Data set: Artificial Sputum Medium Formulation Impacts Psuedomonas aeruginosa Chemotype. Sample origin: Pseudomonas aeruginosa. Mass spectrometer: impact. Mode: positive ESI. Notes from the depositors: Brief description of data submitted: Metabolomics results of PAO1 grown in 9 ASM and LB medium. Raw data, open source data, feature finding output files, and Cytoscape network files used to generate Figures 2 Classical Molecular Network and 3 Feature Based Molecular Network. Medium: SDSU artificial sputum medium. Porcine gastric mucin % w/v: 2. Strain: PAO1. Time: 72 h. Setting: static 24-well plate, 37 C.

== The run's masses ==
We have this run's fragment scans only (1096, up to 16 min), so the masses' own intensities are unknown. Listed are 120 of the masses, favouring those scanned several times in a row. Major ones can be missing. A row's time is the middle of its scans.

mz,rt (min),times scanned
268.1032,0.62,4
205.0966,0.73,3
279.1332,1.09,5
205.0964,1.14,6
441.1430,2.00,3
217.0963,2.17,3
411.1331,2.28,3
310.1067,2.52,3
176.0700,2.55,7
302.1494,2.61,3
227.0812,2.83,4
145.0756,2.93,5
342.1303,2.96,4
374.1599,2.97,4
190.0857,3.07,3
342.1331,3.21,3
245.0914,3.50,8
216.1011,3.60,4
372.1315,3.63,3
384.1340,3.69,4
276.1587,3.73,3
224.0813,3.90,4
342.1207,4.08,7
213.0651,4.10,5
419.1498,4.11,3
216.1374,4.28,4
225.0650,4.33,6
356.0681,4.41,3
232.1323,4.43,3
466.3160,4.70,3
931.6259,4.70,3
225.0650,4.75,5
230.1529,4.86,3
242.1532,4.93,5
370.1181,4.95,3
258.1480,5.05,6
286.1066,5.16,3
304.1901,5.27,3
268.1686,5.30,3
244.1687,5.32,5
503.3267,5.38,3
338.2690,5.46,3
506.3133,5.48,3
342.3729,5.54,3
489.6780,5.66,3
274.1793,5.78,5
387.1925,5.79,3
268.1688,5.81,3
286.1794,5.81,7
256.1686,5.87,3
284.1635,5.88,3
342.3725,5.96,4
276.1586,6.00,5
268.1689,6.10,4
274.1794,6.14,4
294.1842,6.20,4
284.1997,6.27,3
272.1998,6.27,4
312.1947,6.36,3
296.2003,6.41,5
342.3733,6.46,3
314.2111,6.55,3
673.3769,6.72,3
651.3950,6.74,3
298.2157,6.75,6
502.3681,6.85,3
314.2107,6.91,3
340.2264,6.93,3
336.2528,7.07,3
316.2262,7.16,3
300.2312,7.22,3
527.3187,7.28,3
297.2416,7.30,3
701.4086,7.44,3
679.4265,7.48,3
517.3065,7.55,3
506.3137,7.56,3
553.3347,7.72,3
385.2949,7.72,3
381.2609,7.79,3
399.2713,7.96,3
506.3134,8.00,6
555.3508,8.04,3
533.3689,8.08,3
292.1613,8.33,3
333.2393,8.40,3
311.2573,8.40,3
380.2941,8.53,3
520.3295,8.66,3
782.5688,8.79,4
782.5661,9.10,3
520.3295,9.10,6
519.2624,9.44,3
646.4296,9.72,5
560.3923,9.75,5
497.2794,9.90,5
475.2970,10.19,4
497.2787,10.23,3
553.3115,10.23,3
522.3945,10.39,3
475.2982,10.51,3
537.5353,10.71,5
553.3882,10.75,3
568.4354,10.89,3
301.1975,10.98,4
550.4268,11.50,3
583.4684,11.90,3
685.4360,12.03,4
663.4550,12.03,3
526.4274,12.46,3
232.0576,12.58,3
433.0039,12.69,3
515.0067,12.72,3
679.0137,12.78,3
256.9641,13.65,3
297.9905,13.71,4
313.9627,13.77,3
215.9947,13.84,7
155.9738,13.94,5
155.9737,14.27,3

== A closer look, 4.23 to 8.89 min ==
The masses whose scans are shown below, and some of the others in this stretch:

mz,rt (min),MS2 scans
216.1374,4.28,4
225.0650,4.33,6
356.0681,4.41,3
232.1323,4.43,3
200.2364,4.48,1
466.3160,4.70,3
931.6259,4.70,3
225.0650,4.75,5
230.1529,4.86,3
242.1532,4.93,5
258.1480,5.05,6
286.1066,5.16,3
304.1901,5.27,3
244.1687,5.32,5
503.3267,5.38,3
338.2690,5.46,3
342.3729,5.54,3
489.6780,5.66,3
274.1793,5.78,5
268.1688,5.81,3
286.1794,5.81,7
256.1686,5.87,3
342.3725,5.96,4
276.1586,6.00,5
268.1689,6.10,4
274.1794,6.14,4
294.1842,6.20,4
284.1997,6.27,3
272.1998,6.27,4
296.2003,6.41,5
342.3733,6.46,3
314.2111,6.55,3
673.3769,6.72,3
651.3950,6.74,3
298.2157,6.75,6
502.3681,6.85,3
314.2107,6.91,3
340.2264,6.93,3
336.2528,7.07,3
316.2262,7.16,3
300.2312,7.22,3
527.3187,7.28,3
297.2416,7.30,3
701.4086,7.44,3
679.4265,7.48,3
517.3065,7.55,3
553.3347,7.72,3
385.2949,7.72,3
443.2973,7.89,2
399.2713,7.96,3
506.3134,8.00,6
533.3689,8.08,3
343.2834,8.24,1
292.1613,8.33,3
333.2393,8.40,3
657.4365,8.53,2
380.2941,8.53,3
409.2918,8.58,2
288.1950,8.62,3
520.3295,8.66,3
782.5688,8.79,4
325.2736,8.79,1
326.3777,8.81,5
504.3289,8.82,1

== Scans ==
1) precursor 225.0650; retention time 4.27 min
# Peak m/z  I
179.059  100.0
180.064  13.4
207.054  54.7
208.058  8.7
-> Neutral formula C13H8N2O2 ([M+H]+); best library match phenazine-1-carboxylic acid, SMILES O=C(O)c1cccc2nc3ccccc3nc12.
Peak formulas, by exact mass: 207.054 C13H7N2O+; 179.059 C12H7N2+

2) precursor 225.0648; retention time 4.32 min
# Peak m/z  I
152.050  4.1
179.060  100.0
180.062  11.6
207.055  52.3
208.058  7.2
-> [M+H]+, C13H8N2O2, c12cccc(C(=O)O)c1nc1ccccc1n2, phenazine-1-carboxylic acid [level 2] Stereochemistry is not determined.
Peak formulas, by exact mass: 207.055 C13H7N2O+; 179.060 C12H7N2+; 152.050 C11H6N+

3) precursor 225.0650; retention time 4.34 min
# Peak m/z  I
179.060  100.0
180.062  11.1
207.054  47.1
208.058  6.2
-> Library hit: phenazine-1-carboxylic acid; C13H8N2O2; [M+H]+; O=C(O)c1cccc2nc3ccccc3nc12.
Peak formulas, by exact mass: 207.054 C13H7N2O+; 179.060 C12H7N2+

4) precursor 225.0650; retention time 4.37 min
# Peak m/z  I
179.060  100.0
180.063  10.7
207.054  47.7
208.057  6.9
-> Neutral formula C13H8N2O2 ([M+H]+); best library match phenazine-1-carboxylic acid, SMILES O=C(O)c1cccc2nc3ccccc3nc12.
Peak formulas, by exact mass: 207.054 C13H7N2O+; 179.060 C12H7N2+

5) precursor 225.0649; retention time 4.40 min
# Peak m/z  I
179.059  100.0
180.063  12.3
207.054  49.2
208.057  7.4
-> [M+H]+, C13H8N2O2, O=C(O)c1cccc2nc3ccccc3nc12, phenazine-1-carboxylic acid [level 2] Stereochemistry is not determined.
Peak formulas, by exact mass: 207.054 C13H7N2O+; 179.059 C12H7N2+

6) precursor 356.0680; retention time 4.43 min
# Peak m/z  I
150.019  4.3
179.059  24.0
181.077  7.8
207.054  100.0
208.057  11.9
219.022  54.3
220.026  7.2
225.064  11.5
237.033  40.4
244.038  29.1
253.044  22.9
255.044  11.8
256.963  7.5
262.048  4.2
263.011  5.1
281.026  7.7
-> No confident match or formula.

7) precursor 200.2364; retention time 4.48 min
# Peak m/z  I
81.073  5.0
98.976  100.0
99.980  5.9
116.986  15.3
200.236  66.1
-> Best ion formula, uncertain: C13H30N+. Some main peaks are unassigned, so the spectrum may be mixed.

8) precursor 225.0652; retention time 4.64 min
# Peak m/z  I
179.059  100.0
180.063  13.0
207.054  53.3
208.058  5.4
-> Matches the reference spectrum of phenazine-1-carboxylic acid. Formula C13H8N2O2, ion [M+H]+, structure O=C(O)c1cccc2nc3ccccc3nc12.
Peak formulas, by exact mass: 207.054 C13H7N2O+; 179.059 C12H7N2+

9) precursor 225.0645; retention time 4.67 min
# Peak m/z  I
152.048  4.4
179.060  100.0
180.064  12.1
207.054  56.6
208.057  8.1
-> C13H8N2O2, seen as [M+H]+. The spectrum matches phenazine-1-carboxylic acid, O=C(O)c1cccc2nc3ccccc3nc12 (MSI level 2).
Peak formulas, by exact mass: 207.054 C13H7N2O+; 179.060 C12H7N2+; 152.048 C11H6N+

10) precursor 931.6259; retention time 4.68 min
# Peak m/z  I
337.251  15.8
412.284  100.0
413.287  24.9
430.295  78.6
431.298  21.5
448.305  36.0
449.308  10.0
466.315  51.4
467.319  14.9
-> Composition C52H87N2O12+; not identified further.
Peak formulas, by exact mass: 466.315 C26H44NO6+; 448.305 C26H42NO5+; 430.295 C26H40NO4+; 412.284 C26H38NO3+; 337.251 C24H33O+

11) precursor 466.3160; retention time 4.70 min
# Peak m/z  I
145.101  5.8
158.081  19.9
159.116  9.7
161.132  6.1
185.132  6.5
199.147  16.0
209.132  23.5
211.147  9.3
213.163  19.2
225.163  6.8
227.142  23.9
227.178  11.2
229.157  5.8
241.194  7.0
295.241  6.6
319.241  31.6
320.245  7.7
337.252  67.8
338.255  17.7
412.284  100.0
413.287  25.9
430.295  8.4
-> [M+H]+, C26H43NO6, CC(CCC(O)=NCC(=O)O)C1CCC2C3C(O)CC4CC(O)CCC4(C)C3CC(O)C12C, glycocholic acid [level 2] Stereochemistry is not determined.
Peak formulas, by exact mass: 430.295 C26H40NO4+; 412.284 C26H38NO3+; 337.252 C24H33O+; 319.241 C24H31+; 241.194 C18H25+; 227.178 C17H23+; 227.142 C16H19O+; 225.163 C17H21+; 213.163 C16H21+; 211.147 C16H19+; 209.132 C16H17+; 199.147 C15H19+; 185.132 C14H17+; 161.132 C12H17+; 159.116 C12H15+; 158.081 C7H12NO3+ (piece *C(C)CCC(O)=NCC(=O)O); 145.101 C11H13+

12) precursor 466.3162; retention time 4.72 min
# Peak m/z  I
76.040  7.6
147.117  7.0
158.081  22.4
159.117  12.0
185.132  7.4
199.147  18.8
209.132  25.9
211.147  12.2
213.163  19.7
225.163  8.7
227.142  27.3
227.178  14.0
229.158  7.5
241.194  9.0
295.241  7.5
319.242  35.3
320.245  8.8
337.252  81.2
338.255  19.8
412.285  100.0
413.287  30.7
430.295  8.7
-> C26H43NO6, seen as [M+H]+. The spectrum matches glycocholic acid, C12CC(O)CCC1(C)C1CC(O)C3(C)C(C(C)CCC(O)=NCC(=O)O)CCC3C1C(O)C2 (MSI level 2). Regioisomers cannot be ruled out by MS2.
Peak formulas, by exact mass: 430.295 C26H40NO4+; 412.285 C26H38NO3+; 337.252 C24H33O+; 319.242 C24H31+; 241.194 C18H25+; 227.178 C17H23+; 227.142 C16H19O+; 225.163 C17H21+; 213.163 C16H21+; 211.147 C16H19+; 209.132 C16H17+; 199.147 C15H19+; 185.132 C14H17+; 159.117 C12H15+; 158.081 C7H12NO3+ (piece *C(C)CCC(O)=NCC(=O)O); 147.117 C11H15+; 76.040 C2H6NO2+

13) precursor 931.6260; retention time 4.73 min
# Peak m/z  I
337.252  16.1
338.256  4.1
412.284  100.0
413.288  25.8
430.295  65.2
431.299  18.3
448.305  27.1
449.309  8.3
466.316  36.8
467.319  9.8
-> Elutes with scan 11, and together they fit one molecule, C26H43NO6, as [M+H]+ there and [2M+H]+ here. The ion is then C52H87N2O12+.
Peak formulas, by exact mass: 466.316 C26H44NO6+; 448.305 C26H42NO5+; 430.295 C26H40NO4+; 412.284 C26H38NO3+; 337.252 C24H33O+

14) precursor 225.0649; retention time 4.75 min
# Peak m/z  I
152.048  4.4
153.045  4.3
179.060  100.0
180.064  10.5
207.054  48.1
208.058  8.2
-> Putatively phenazine-1-carboxylic acid (C13H8N2O2, [M+H]+): O=C(O)c1cccc2nc3ccccc3nc12 A positional isomer or stereoisomer could give the same spectrum.
Peak formulas, by exact mass: 207.054 C13H7N2O+; 179.060 C12H7N2+; 152.048 C11H6N+

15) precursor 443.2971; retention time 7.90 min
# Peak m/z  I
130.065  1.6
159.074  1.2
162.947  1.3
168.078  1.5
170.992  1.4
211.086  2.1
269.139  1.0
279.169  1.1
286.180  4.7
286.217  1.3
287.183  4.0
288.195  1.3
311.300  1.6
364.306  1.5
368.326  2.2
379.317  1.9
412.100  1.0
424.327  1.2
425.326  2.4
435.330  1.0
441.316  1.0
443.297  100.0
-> By mass alone: 130.065 C9H8N+. Commonly read as 130.065 (indole methylene), though other structures fit.

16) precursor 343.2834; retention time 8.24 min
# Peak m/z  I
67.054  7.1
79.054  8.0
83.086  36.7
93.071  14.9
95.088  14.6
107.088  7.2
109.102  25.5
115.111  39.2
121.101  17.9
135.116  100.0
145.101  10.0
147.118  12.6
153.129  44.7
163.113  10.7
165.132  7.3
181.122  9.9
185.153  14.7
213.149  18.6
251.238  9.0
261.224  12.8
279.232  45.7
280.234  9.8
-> Best ion formula, uncertain: C20H39O4+.
Peak formulas, by exact mass: 279.232 C18H31O2+; 185.153 C11H21O2+; 181.122 C11H17O2+; 145.101 C11H13+; 135.116 C10H15+; 121.101 C9H13+; 115.111 C7H15O+; 83.086 C6H11+; 79.054 C6H7+; 67.054 C5H7+

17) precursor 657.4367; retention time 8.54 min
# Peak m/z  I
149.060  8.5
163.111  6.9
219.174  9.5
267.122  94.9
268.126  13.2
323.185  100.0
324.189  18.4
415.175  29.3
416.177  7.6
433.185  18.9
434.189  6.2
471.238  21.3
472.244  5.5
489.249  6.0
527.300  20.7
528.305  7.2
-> [M+H]+ of C39H60O8; best candidate, uncertain: CC(C)(C)c1cc(CCC(=O)OCC(CO)(CO)COC(=O)CCc2cc(C(C)(C)C)c(O)c(C(C)(C)C)c2)cc(C(C)(C)C)c1O.
Peak formulas, by exact mass: 527.300 C31H43O7+; 489.249 C27H37O8+; 471.238 C27H35O7+; 433.185 C23H29O8+; 415.175 C23H27O7+; 323.185 C18H27O5+; 267.122 C14H19O5+; 219.174 C15H23O+; 163.111 C11H15O+; 149.060 C9H9O2+
Candidates for C39H60O8 [M+H]+, with the chance of each: CC(C)(C)c1cc(CCC(=O)OCC(CO)(CO)COC(=O)CCc2cc(C(C)(C)C)c(O)c(C(C)(C)C)c2)cc(C(C)(C)C)c1O (0.65); CC(C)(C)c1cc(CCC(=O)OCC(C)(COC(=O)CCc2cc(C(C)(C)C)c(O)c(C(C)(C)C)c2)C(O)O)cc(C(C)(C)C)c1O (0.07); something else (0.28)

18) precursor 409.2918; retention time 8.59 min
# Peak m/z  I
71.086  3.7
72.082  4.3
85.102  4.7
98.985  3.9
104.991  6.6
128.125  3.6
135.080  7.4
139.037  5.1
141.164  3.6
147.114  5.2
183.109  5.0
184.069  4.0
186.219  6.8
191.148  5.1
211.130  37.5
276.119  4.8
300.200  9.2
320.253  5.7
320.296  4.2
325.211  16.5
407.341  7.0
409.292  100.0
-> Best ion formula, uncertain: C22H42NaO5+. This scan alone may not settle the call.
Peak formulas, by exact mass: 409.292 C22H42NaO5+ precursor; 211.130 C10H20NaO3+; 141.164 C10H21+; 139.037 C5H8NaO3+; 135.080 C9H11O+; 71.086 C5H11+

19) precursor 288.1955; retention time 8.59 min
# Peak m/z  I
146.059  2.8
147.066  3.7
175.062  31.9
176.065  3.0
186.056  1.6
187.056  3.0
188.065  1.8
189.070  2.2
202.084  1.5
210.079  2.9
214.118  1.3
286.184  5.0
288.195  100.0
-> Composition C18H26NO2+; not identified further. This scan alone may not settle the call.
Peak formulas, by exact mass: 288.195 C18H26NO2+ precursor; 175.062 C10H9NO2+•; 146.059 C9H8NO+

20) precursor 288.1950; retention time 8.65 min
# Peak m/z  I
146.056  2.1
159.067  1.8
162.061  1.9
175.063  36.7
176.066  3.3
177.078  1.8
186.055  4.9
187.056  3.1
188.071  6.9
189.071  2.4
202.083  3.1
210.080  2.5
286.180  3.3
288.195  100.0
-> Composition C18H26NO2+; not identified further. This scan alone may not settle the call.
Peak formulas, by exact mass: 288.195 C18H26NO2+ precursor; 175.063 C10H9NO2+•

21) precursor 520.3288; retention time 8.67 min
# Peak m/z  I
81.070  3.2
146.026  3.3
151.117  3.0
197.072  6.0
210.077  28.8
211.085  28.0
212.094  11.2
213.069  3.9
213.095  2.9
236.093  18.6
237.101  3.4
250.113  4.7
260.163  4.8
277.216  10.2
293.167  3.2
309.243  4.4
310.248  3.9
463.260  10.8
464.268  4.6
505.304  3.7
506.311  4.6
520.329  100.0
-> Losses from the precursor: C4H8 to 464.268. By mass alone: 81.070 C6H9+.

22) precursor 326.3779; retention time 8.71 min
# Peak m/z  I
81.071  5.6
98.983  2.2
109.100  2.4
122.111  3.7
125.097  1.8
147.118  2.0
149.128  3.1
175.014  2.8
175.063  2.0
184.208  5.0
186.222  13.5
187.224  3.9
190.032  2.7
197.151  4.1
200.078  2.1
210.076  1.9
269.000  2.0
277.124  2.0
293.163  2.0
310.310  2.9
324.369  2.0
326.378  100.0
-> Best ion formula, uncertain: C22H48N+.

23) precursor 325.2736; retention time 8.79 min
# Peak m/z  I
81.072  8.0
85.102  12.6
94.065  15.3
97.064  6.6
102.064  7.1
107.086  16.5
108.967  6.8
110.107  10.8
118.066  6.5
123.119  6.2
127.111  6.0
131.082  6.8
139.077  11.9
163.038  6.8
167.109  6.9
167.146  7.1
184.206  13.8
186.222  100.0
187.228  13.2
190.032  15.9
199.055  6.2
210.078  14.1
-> Best ion formula, uncertain: C20H37O3+. This scan alone may not settle the call. Some main peaks are unassigned, so the spectrum may be mixed.

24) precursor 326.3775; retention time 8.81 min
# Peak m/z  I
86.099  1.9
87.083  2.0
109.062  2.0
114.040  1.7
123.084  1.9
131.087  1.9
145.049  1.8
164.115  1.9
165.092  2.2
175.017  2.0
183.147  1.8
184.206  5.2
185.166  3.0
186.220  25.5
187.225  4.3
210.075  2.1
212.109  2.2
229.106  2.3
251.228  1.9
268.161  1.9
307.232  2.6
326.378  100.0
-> [M]+ of C22H48N; probably Didecyl-dimethylammonium, CCCCCCCCCC[N+](C)(C)CCCCCCCCCC or a near isomer.
Peak formulas, by exact mass: 326.378 C22H48N+ precursor; 186.220 C12H28N+; 184.206 C12H26N+
Candidates for C22H48N [M]+, with the chance of each: Didecyl-dimethylammonium, CCCCCCCCCC[N+](C)(C)CCCCCCCCCC (0.42); something else (0.58)

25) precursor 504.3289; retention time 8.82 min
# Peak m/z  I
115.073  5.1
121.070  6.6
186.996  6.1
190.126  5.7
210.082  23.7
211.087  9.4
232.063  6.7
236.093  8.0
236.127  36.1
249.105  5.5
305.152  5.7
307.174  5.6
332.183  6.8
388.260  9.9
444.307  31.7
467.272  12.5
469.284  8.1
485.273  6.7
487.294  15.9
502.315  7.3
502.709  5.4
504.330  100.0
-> Best ion formula, uncertain: C27H47NNaO6+. This scan alone may not settle the call.

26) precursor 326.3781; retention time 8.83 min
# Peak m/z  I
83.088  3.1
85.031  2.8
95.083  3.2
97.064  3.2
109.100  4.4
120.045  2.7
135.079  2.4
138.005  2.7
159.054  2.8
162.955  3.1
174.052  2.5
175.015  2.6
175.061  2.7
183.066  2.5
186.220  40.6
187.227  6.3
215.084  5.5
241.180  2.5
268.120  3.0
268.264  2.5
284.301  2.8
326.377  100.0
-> Composition C22H48N+; not identified further. This scan alone may not settle the call.

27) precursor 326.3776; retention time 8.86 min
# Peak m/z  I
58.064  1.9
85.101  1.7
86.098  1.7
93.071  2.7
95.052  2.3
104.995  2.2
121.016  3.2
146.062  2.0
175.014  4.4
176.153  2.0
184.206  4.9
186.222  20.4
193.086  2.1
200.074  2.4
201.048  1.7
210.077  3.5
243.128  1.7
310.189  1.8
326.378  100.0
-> Best ion formula, uncertain: C22H48N+.

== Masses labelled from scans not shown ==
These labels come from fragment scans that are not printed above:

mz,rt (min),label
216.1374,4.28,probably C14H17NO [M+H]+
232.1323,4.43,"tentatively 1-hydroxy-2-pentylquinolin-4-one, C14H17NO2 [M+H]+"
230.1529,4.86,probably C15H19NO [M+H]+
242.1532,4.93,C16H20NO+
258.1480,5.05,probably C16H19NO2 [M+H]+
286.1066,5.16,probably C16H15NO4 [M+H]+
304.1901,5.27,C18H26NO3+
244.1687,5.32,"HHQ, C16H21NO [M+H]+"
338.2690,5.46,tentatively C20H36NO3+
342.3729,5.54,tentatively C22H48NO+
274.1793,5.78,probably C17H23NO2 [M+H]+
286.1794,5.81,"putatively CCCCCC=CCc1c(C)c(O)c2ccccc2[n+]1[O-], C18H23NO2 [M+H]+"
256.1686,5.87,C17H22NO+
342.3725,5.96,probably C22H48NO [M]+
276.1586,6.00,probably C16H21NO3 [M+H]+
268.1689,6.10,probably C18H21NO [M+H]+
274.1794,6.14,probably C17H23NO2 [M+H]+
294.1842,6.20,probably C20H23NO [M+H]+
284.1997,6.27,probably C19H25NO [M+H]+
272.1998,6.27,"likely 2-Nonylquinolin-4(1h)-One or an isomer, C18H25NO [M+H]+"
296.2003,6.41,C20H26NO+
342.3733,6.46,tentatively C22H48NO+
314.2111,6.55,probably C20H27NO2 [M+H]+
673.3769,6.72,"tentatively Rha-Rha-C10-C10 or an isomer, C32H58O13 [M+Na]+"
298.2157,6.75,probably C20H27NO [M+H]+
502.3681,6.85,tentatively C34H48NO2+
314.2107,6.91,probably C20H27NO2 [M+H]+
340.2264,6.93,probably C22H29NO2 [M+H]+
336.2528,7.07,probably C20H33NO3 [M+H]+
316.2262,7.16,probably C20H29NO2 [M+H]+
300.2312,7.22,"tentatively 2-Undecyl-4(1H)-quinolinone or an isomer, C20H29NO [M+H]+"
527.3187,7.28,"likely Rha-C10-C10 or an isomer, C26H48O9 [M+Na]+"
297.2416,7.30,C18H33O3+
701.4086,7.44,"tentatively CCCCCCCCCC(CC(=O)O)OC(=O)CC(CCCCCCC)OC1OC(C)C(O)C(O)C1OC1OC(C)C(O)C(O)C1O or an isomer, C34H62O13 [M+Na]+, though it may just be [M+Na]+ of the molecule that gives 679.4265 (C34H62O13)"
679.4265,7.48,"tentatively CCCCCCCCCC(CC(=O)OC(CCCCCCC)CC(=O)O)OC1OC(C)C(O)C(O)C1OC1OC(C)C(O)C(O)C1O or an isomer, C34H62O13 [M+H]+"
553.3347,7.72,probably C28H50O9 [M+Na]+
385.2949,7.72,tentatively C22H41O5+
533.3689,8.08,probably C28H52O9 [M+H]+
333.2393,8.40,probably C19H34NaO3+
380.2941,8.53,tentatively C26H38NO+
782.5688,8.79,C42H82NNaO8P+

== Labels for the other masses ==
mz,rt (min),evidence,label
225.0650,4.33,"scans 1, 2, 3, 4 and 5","putatively phenazine-1-carboxylic acid, C13H8N2O2 [M+H]+"
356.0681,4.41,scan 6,no label
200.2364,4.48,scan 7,tentatively C13H30N+ (the spectrum may be mixed)
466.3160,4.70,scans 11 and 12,"putatively glycocholic acid, C26H43NO6 [M+H]+"
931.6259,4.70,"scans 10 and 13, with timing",probably [2M+H]+ of the molecule that gives 466.3160 (putatively glycocholic acid)
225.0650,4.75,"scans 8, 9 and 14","putatively phenazine-1-carboxylic acid, C13H8N2O2 [M+H]+"
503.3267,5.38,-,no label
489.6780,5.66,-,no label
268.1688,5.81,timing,probably [M+H-H2O]+ of the molecule that gives 286.1794 (putatively CCCCCC=CCc1c(C)c(O)c2ccccc2[n+]1[O-])
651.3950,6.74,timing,probably [M+H]+ of the molecule that gives 673.3769 (tentatively Rha-Rha-C10-C10 or an isomer)
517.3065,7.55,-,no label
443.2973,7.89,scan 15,no label
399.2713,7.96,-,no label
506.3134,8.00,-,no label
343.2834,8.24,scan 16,tentatively C20H39O4+
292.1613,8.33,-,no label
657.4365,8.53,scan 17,"tentatively CC(C)(C)c1cc(CCC(=O)OCC(CO)(CO)COC(=O)CCc2cc(C(C)(C)C)c(O)c(C(C)(C)C)c2)cc(C(C)(C)C)c1O, C39H60O8 [M+H]+, usually a lab contaminant"
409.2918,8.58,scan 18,tentatively C22H42NaO5+
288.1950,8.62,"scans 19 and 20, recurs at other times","probably C18H26NO2+ (perhaps background, or a peak's tail)"
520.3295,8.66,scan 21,no label
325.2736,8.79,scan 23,tentatively C20H37O3+ (the spectrum may be mixed)
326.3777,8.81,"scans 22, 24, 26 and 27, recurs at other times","likely Didecyl-dimethylammonium or an isomer, C22H48N [M]+, usually a lab contaminant (perhaps background, or a peak's tail)"
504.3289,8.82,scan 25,tentatively C27H47NNaO6+

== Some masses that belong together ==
- At 4.70 min, 2 masses probably come from one molecule, putatively glycocholic acid (C26H43NO6): 466.3160 [M+H]+ and 931.6259 [2M+H]+.
- At 5.81 min, 2 masses probably come from one molecule, putatively CCCCCC=CCc1c(C)c(O)c2ccccc2[n+]1[O-] (C18H23NO2): 286.1794 [M+H]+ and 268.1688 [M+H-H2O]+.
- At 6.72 min, 2 masses probably come from one molecule, tentatively Rha-Rha-C10-C10 or an isomer (C32H58O13): 673.3769 [M+Na]+ and 651.3950 [M+H]+.